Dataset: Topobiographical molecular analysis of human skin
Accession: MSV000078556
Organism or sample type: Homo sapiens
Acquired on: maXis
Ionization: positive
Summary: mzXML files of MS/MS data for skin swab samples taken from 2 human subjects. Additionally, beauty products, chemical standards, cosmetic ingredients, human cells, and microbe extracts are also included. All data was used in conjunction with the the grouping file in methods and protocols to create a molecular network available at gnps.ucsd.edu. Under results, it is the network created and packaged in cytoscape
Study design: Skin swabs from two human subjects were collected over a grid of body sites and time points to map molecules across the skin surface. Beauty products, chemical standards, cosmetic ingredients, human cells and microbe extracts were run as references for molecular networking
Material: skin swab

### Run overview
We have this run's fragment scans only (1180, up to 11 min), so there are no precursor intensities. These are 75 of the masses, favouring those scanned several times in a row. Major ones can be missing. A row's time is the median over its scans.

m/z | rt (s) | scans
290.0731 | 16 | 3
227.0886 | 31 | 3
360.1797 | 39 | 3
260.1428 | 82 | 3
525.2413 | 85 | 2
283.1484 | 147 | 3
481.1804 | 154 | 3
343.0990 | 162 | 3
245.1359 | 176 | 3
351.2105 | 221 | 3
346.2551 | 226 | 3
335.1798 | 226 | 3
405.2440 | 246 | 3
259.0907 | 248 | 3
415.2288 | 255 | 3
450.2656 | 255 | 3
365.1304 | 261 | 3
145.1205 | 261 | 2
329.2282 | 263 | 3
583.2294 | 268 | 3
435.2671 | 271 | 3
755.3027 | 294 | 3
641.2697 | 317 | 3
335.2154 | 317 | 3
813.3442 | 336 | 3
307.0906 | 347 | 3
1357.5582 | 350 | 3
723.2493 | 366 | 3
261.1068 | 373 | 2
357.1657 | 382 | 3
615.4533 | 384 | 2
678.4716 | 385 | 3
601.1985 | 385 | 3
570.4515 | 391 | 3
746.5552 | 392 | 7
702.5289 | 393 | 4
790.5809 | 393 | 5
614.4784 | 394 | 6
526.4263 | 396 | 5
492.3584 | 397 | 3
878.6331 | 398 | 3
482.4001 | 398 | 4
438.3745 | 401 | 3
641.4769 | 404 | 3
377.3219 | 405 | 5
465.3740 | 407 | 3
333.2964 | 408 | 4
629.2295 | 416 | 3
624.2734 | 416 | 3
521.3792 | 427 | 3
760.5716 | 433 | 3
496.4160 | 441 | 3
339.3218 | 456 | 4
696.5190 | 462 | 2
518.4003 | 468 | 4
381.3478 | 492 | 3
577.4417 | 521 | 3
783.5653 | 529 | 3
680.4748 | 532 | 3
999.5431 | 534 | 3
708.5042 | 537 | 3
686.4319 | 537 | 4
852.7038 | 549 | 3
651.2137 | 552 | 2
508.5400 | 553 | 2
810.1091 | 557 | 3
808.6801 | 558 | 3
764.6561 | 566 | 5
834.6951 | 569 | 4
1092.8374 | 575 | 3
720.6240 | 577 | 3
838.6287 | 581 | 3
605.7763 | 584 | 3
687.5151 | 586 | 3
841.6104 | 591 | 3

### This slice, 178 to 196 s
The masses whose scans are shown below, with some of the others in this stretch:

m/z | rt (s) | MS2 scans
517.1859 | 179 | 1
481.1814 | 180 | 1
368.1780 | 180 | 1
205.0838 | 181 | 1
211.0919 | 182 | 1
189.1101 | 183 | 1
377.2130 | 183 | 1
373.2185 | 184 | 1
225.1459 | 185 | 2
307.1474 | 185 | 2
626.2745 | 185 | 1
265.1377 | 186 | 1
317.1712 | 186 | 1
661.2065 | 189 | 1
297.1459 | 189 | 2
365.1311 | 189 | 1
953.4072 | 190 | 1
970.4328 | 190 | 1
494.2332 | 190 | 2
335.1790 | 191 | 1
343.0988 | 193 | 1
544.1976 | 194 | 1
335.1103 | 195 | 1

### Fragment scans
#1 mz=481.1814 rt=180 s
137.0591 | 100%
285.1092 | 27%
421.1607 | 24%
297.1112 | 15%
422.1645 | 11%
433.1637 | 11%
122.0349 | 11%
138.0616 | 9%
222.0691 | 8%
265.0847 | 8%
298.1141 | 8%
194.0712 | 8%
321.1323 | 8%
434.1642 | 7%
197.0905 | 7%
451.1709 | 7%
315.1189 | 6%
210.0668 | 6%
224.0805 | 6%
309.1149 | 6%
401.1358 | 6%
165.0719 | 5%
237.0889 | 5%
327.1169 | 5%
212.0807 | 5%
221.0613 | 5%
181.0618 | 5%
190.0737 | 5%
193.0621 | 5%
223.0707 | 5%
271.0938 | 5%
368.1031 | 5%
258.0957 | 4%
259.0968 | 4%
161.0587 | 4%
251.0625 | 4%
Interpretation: Tentative composition C27H29O8+. This scan alone may not settle the call.
Assigned peaks:
  137.0591 C8H9O2+
  161.0587 C10H9O2+
  181.0618 C13H9O+
  193.0621 C14H9O+
  237.0889 C16H13O2+
  259.0968 C15H15O4+
  265.0847 C17H13O3+
  271.0938 C16H15O4+
  285.1092 C17H17O4+
  297.1112 C18H17O4+
  315.1189 C18H19O5+
  321.1323 C17H21O6+
  401.1358 C25H21O5+
  421.1607 C25H25O6+ (loss of C2H4O2)
  433.1637 C26H25O6+ (loss of CH4O2)
  451.1709 C26H27O7+ (loss of CH2O)

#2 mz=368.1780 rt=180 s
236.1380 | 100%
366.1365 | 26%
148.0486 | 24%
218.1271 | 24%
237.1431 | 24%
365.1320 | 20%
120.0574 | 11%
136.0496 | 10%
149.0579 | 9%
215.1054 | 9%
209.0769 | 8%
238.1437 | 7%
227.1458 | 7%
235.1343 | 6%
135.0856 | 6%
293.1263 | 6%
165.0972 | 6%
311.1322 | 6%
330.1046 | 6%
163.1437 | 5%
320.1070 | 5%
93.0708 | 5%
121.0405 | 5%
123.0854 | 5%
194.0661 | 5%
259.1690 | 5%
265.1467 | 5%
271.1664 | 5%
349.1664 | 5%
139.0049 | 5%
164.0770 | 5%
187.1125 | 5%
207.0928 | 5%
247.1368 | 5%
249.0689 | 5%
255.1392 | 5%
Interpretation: Ion C17H26N3O6+, likely [M+H]+ of C17H25N3O6; structure open. This scan alone may not settle the call.
Assigned peaks:
  93.0708 C7H9+
  121.0405 C6H5N2O+
  136.0496 C6H6N3O+
  148.0486 C7H6N3O+
  149.0579 C9H9O2+
  163.1437 C7H19N2O2+
  187.1125 C13H15O+
  194.0661 C6H12NO6+
  207.0928 C14H11N2+
  209.0769 C6H13N2O6+
  215.1054 C14H15O2+
  218.1271 C12H16N3O+
  235.1343 C14H19O3+
  236.1380 C12H18N3O2+
Ranked candidates for C17H25N3O6 [M+H]+:
  CCCCCC(O)c1cnc2ccn(C3OC(CO)C(O)C3O)c(=O)n12 (in silico) (11%)
  not listed (89%)

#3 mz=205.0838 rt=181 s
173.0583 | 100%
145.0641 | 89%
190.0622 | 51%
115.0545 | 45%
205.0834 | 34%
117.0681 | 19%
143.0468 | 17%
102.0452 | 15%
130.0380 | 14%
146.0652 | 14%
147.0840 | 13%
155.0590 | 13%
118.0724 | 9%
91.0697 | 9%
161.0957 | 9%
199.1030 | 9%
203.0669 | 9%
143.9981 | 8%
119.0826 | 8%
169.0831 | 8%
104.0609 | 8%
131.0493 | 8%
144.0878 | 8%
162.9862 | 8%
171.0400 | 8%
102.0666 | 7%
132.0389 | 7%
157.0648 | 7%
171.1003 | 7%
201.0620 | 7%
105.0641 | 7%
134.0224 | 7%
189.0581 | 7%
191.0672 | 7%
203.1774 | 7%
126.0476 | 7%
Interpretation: Tentative composition C12H13O3+.
Assigned peaks:
  115.0545 C9H7+ (loss of C3H6O3)
  117.0681 C9H9+ (loss of C3H4O3)
  131.0493 C9H7O+ (loss of C3H6O2)
  143.0468 C10H7O+ (loss of C2H6O2)
  145.0641 C10H9O+ (loss of C2H4O2)
  157.0648 C11H9O+ (loss of CH4O2)
  161.0957 C11H13O+ (loss of CO2)
  173.0583 C11H9O2+ (loss of CH4O)
  205.0834 C12H13O3+ precursor

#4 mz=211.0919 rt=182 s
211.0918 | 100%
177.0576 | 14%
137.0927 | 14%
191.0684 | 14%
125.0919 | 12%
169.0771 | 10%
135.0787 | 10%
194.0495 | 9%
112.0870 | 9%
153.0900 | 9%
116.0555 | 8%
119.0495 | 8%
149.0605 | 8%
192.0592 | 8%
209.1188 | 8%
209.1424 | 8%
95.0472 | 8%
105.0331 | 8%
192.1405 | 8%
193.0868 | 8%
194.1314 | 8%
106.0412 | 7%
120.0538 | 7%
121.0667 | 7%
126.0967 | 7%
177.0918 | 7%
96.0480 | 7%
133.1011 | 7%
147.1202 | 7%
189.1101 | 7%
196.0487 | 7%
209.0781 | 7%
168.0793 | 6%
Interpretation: Composition C9H16NaO4+; not identified further. This ion alone may not settle the call.

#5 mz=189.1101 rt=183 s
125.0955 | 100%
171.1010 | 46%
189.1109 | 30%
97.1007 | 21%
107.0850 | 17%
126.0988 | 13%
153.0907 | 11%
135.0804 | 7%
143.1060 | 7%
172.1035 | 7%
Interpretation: Ion C9H17O4+, likely [M+H]+ of C9H16O4; structure open.
Assigned peaks:
  97.1007 C7H13+ (loss of C2H4O4)
  107.0850 C8H11+
  125.0955 C8H13O+ (loss of CH2O2 + H2O)
  135.0804 C9H11O+ (loss of 3 H2O)
  143.1060 C8H15O2+ (loss of CH2O2)
  153.0907 C9H13O2+ (loss of 2 H2O)
  171.1010 C9H15O3+ (loss of H2O)
  189.1109 C9H17O4+ precursor

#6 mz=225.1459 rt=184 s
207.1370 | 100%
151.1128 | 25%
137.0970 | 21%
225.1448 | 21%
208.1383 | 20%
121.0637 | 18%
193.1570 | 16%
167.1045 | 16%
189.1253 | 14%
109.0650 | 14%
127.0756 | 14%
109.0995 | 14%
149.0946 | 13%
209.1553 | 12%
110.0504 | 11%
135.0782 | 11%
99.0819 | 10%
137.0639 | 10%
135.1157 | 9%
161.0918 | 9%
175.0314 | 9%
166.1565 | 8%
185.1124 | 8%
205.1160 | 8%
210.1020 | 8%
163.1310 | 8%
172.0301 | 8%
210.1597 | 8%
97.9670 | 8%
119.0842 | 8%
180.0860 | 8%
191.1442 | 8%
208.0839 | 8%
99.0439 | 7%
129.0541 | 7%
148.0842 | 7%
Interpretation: Ion C13H21O3+, likely [M+H]+ of C13H20O3; structure open. This scan alone may not settle the call.
Assigned peaks:
  99.0439 C5H7O2+
  109.0650 C7H9O+
  109.0995 C8H13+
  119.0842 C9H11+
  121.0637 C8H9O+
  127.0756 C7H11O2+ (loss of C6H10O)
  129.0541 C6H9O3+ (loss of C7H12)
  135.0782 C9H11O+ (loss of C4H10O2)
  135.1157 C10H15+ (loss of C3H6O3)
  137.0970 C9H13O+ (loss of C4H8O2)
  149.0946 C10H13O+ (loss of C3H8O2)
  167.1045 C10H15O2+ (loss of C3H6O)
  189.1253 C13H17O+ (loss of 2 H2O)
  207.1370 C13H19O2+ (loss of H2O)
  225.1448 C13H21O3+ precursor

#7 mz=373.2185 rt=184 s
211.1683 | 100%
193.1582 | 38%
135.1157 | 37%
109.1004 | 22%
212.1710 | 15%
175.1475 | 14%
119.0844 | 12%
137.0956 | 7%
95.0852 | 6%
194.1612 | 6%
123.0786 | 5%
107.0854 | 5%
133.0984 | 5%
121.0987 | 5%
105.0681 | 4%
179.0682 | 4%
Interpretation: [M+H]+ of C19H32O7; a weak lead is CC1=C(CCC(C)OC2OC(CO)C(O)C(O)C2O)C(C)(C)CC(=O)C1 or something close to it. Class: Fatty Acyls.
Assigned peaks:
  95.0852 C7H11+
  105.0681 C8H9+
  107.0854 C8H11+
  109.1004 C8H13+
  119.0844 C9H11+
  121.0987 C9H13+
  123.0786 C8H11O+
  135.1157 C10H15+
  137.0956 C9H13O+
  175.1475 C13H19+
  193.1582 C13H21O+
  211.1683 C13H23O2+

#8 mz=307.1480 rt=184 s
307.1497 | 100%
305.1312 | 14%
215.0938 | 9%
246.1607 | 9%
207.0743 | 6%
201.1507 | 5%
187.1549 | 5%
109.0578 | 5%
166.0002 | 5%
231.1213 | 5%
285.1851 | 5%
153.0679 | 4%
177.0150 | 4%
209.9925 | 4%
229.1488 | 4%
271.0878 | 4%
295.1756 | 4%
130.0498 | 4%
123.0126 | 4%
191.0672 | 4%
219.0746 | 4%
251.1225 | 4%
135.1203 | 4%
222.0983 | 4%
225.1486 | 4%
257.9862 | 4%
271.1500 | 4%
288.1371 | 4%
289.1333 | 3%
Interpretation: Tentative composition C15H24NaO5+. This ion alone may not settle the call.

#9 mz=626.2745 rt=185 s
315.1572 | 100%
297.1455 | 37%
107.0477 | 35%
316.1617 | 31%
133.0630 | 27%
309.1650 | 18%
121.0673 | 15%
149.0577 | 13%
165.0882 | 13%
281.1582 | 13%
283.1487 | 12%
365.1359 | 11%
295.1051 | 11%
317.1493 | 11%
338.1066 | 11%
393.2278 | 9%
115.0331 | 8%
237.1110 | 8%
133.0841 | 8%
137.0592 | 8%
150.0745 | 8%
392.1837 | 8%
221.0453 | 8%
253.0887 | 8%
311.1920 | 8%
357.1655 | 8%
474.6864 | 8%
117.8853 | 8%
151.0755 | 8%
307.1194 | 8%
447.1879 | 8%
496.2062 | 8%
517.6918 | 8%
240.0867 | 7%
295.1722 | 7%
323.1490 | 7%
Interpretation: Ion C30H44NO13+, likely [M+NH4]+ of C30H40O13; structure open.
Assigned peaks:
  107.0477 C7H7O+
  133.0630 C9H9O+
  133.0841 C6H13O3+
  137.0592 C8H9O2+
  149.0577 C9H9O2+
  150.0745 C5H12NO4+
  151.0755 C9H11O2+
  165.0882 C10H13O2+
  237.1110 C13H17O4+
  240.0867 C11H14NO5+
  253.0887 C9H17O8+
  281.1582 C12H25O7+
  283.1487 C22H19+
  295.1722 C13H27O7+
  297.1455 C19H21O3+
  315.1572 C19H23O4+
  317.1493 C22H21O2+
  323.1490 C17H23O6+
  338.1066 C12H20NO10+
  357.1655 C21H25O5+
  447.1879 C20H31O11+
Ranked candidates for C30H40O13 [M+NH4]+:
  O=C(CCc1ccc(O)cc1)CC(CCc1ccc(O)cc1)OC1OC(COC2OC(CO)C(O)C2O)C(O)C(O)C1O (21%)
  O=C(CCc1ccc(O)cc1)CC(CCc1ccc(O)cc1)OC1OC(COC2OCC(O)(CO)C2O)C(O)C(O)C1O (14%)
  O=C(CCc1ccc(O)cc1)CC(CCc1ccc(O)cc1)OC1OCC(O)C(OC2OC(CO)C(O)C(O)C2O)C1O (9%)
  O=C(CCc1ccc(O)cc1)CC(CCc1ccc(O)cc1)OC1OC(CO)C(O)C(O)C1OC1OCC(O)(CO)C1O (3%)
  not listed (53%)

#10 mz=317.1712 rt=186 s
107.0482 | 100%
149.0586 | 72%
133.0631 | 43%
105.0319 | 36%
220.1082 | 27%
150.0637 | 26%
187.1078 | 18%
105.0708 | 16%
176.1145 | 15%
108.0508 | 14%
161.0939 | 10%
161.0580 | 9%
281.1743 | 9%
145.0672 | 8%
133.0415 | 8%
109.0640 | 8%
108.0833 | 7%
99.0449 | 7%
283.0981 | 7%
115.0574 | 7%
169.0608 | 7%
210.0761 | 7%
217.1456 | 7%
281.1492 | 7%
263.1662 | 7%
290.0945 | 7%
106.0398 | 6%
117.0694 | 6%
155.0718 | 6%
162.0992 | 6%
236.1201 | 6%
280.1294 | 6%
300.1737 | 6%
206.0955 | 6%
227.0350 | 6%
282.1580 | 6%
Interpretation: Tentative composition C19H25O4+. This scan alone may not settle the call.
Assigned peaks:
  99.0449 C5H7O2+
  105.0319 C7H5O+
  105.0708 C8H9+
  107.0482 C7H7O+
  109.0640 C7H9O+
  117.0694 C9H9+
  133.0631 C9H9O+
  149.0586 C9H9O2+
  161.0580 C10H9O2+
  161.0939 C11H13O+
  281.1492 C19H21O2+ (loss of 2 H2O)

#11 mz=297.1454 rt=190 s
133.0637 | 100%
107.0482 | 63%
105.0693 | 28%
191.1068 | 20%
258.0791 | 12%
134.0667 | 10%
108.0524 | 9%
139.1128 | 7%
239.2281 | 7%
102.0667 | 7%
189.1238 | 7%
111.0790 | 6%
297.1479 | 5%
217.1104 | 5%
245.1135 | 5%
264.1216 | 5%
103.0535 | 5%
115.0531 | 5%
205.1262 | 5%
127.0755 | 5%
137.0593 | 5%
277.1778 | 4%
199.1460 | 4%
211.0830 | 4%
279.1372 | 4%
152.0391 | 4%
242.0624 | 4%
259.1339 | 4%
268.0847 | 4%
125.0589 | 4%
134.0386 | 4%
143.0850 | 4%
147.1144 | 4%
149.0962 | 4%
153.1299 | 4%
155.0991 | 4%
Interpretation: Tentative composition C19H21O3+. This scan alone may not settle the call.
Assigned peaks:
  103.0535 C8H7+
  105.0693 C8H9+
  107.0482 C7H7O+
  111.0790 C7H11O+
  115.0531 C9H7+
  127.0755 C7H11O2+
  133.0637 C9H9O+
  137.0593 C8H9O2+
  139.1128 C9H15O+
  191.1068 C12H15O2+
  199.1460 C15H19+ (loss of C4H2O3)
  245.1135 C15H17O3+ (loss of C4H4)
  259.1339 C16H19O3+ (loss of C3H2)
  279.1372 C19H19O2+ (loss of H2O)
  297.1479 C19H21O3+ precursor

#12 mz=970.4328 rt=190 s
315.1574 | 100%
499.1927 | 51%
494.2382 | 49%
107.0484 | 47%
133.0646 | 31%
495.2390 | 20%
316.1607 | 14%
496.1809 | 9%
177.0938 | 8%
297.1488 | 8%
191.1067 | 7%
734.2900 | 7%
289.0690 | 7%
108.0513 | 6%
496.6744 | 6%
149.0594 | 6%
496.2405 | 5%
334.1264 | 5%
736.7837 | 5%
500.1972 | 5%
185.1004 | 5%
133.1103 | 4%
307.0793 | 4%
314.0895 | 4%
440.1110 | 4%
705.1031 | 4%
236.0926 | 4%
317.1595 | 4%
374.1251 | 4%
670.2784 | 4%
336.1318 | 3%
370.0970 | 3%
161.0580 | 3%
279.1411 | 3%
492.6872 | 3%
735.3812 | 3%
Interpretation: [2M+NH4]+ of C25H32O9; a weak lead is O=C(CCc1ccc(O)cc1)CC(CCc1ccc(O)cc1)OC1OC(CO)C(O)C(O)C1O or something close to it. Class: Diarylheptanoids. This ion alone may not settle the call.
Assigned peaks:
  107.0484 C7H7O+
  133.0646 C9H9O+
  149.0594 C9H9O2+
  191.1067 C12H15O2+
  289.0690 C15H13O6+
  297.1488 C19H21O3+
  307.0793 C15H15O7+
  315.1574 C19H23O4+
  334.1264 C17H20NO6+

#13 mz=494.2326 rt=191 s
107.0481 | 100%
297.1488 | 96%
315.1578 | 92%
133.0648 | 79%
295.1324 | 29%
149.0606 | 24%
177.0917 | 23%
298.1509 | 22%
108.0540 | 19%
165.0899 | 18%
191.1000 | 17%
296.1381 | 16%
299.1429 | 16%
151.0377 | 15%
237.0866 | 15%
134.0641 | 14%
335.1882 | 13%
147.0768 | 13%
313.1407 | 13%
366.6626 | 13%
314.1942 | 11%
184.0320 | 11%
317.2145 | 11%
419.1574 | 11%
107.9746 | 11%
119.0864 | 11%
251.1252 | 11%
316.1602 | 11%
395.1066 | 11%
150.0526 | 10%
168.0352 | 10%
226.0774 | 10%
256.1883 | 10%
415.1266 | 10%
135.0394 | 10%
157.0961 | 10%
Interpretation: Comes out with scan 12, and together they fit one molecule, C25H32O9, as [2M+NH4]+ there and [M+NH4]+ here. [M+NH4]+ of C25H32O9; a weak lead is O=C(CCc1ccc(O)cc1)CC(CCc1ccc(O)cc1)OC1OC(CO)C(O)C(O)C1O or something close to it. Class: Diarylheptanoids.
Assigned peaks:
  107.0481 C7H7O+
  119.0864 C9H11+
  133.0648 C9H9O+
  149.0606 C9H9O2+
  150.0526 C8H8NO2+
  151.0377 C8H7O3+
  165.0899 C10H13O2+
  177.0917 C11H13O2+
  251.1252 C14H19O4+
  256.1883 C14H26NO3+
  297.1488 C19H21O3+
  299.1429 C22H19O+
  313.1407 C19H21O4+
  314.1942 C16H28NO5+
  315.1578 C19H23O4+

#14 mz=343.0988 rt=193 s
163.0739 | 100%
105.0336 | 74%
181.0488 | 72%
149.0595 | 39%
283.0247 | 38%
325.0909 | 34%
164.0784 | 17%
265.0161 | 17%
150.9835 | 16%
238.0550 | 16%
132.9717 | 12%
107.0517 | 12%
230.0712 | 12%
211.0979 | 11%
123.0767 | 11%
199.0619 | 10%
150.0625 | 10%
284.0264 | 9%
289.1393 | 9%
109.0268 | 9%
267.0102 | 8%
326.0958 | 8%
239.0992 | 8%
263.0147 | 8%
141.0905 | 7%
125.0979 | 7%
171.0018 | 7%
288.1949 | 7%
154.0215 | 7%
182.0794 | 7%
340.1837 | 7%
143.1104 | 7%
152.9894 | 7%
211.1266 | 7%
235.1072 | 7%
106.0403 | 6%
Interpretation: Ion C15H19O9+, likely [M+H-H2O]+ of C15H20O10; structure open. This scan alone may not settle the call.
Assigned peaks:
  105.0336 C7H5O+
  109.0268 C6H5O2+
  141.0905 C8H13O2+
  149.0595 C9H9O2+
  163.0739 C10H11O2+
  181.0488 C9H9O4+
  263.0147 C12H7O7+
  325.0909 C15H17O8+ (loss of H2O)
Ranked candidates for C15H20O10 [M+H-H2O]+:
  COc1cc(C(=O)OCC2OC(O)C(O)C(O)C2O)cc(OC)c1O (38%)
  Benzoic acid + 1O, 2MeO, O-Hex, COc1cc(C(=O)OC2OC(CO)C(O)C(O)C2O)cc(OC)c1O (7%)
  COc1cc(C(=O)OC2C(O)OC(CO)C(O)C2O)cc(OC)c1O (3%)
  COc1cc(C(=O)OCC(O)C(O)C(O)C(O)C=O)cc(OC)c1O (in silico) (3%)
  not listed (49%)

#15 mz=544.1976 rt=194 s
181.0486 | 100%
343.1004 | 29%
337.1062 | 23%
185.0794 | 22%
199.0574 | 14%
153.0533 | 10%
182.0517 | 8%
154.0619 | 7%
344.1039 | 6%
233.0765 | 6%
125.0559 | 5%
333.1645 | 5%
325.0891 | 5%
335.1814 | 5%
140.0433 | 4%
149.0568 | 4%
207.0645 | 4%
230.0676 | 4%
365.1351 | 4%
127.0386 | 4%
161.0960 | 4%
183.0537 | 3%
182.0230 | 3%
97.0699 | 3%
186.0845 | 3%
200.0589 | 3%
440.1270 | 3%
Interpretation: Tentative composition C24H34NO13+. This scan alone may not settle the call.
Assigned peaks:
  153.0533 C8H9O3+
  181.0486 C9H9O4+
  185.0794 C9H13O4+
  199.0574 C9H11O5+
  207.0645 C11H11O4+
  325.0891 C15H17O8+
  333.1645 C19H25O5+
  335.1814 C19H27O5+
  343.1004 C15H19O9+
Ranked candidates for C24H30O13 [M+NH4]+:
  COc1cc(C(=O)OCC2OC(Oc3cc(OC)c(OC)c(OC)c3)C(O)C(O)C2O)cc(OC)c1O (13%)
  not listed (87%)

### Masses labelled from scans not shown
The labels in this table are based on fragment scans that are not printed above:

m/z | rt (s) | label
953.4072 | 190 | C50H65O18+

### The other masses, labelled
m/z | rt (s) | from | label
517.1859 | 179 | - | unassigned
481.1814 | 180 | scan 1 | tentatively C27H29O8+
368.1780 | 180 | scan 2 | probably C17H25N3O6 [M+H]+
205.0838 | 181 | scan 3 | tentatively C12H13O3+
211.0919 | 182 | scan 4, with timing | probably [M+Na]+ of the molecule that gives 189.1101 (C9H16O4)
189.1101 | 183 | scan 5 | probably C9H16O4 [M+H]+
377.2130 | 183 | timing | probably [2M+H]+ of the molecule that gives 189.1101 (C9H16O4)
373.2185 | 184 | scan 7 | tentatively CC1=C(CCC(C)OC2OC(CO)C(O)C(O)C2O)C(C)(C)CC(=O)C1 or an isomer, C19H32O7 [M+H]+
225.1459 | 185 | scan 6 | probably C13H20O3 [M+H]+
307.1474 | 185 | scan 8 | tentatively C15H24NaO5+
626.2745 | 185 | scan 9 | probably C30H40O13 [M+NH4]+
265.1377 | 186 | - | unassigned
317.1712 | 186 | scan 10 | tentatively C19H25O4+
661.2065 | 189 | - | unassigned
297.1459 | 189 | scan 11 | tentatively C19H21O3+
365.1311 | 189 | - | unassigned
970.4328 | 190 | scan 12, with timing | probably [2M+NH4]+ of the molecule that gives 494.2332 (C25H32O9)
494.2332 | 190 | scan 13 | tentatively O=C(CCc1ccc(O)cc1)CC(CCc1ccc(O)cc1)OC1OC(CO)C(O)C(O)C1O or an isomer, C25H32O9 [M+NH4]+
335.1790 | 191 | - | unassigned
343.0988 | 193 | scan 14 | probably C15H20O10 [M+H-H2O]+
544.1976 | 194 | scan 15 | tentatively C24H34NO13+
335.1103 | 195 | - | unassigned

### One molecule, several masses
- At 183 s, 3 masses probably come from one molecule, C9H16O4: 189.1101 [M+H]+, 211.0919 [M+Na]+ and 377.2130 [2M+H]+.
- At 190 s, 2 masses probably come from one molecule, tentatively O=C(CCc1ccc(O)cc1)CC(CCc1ccc(O)cc1)OC1OC(CO)C(O)C(O)C1O or an isomer (C25H32O9): 494.2332 [M+NH4]+ and 970.4328 [2M+NH4]+.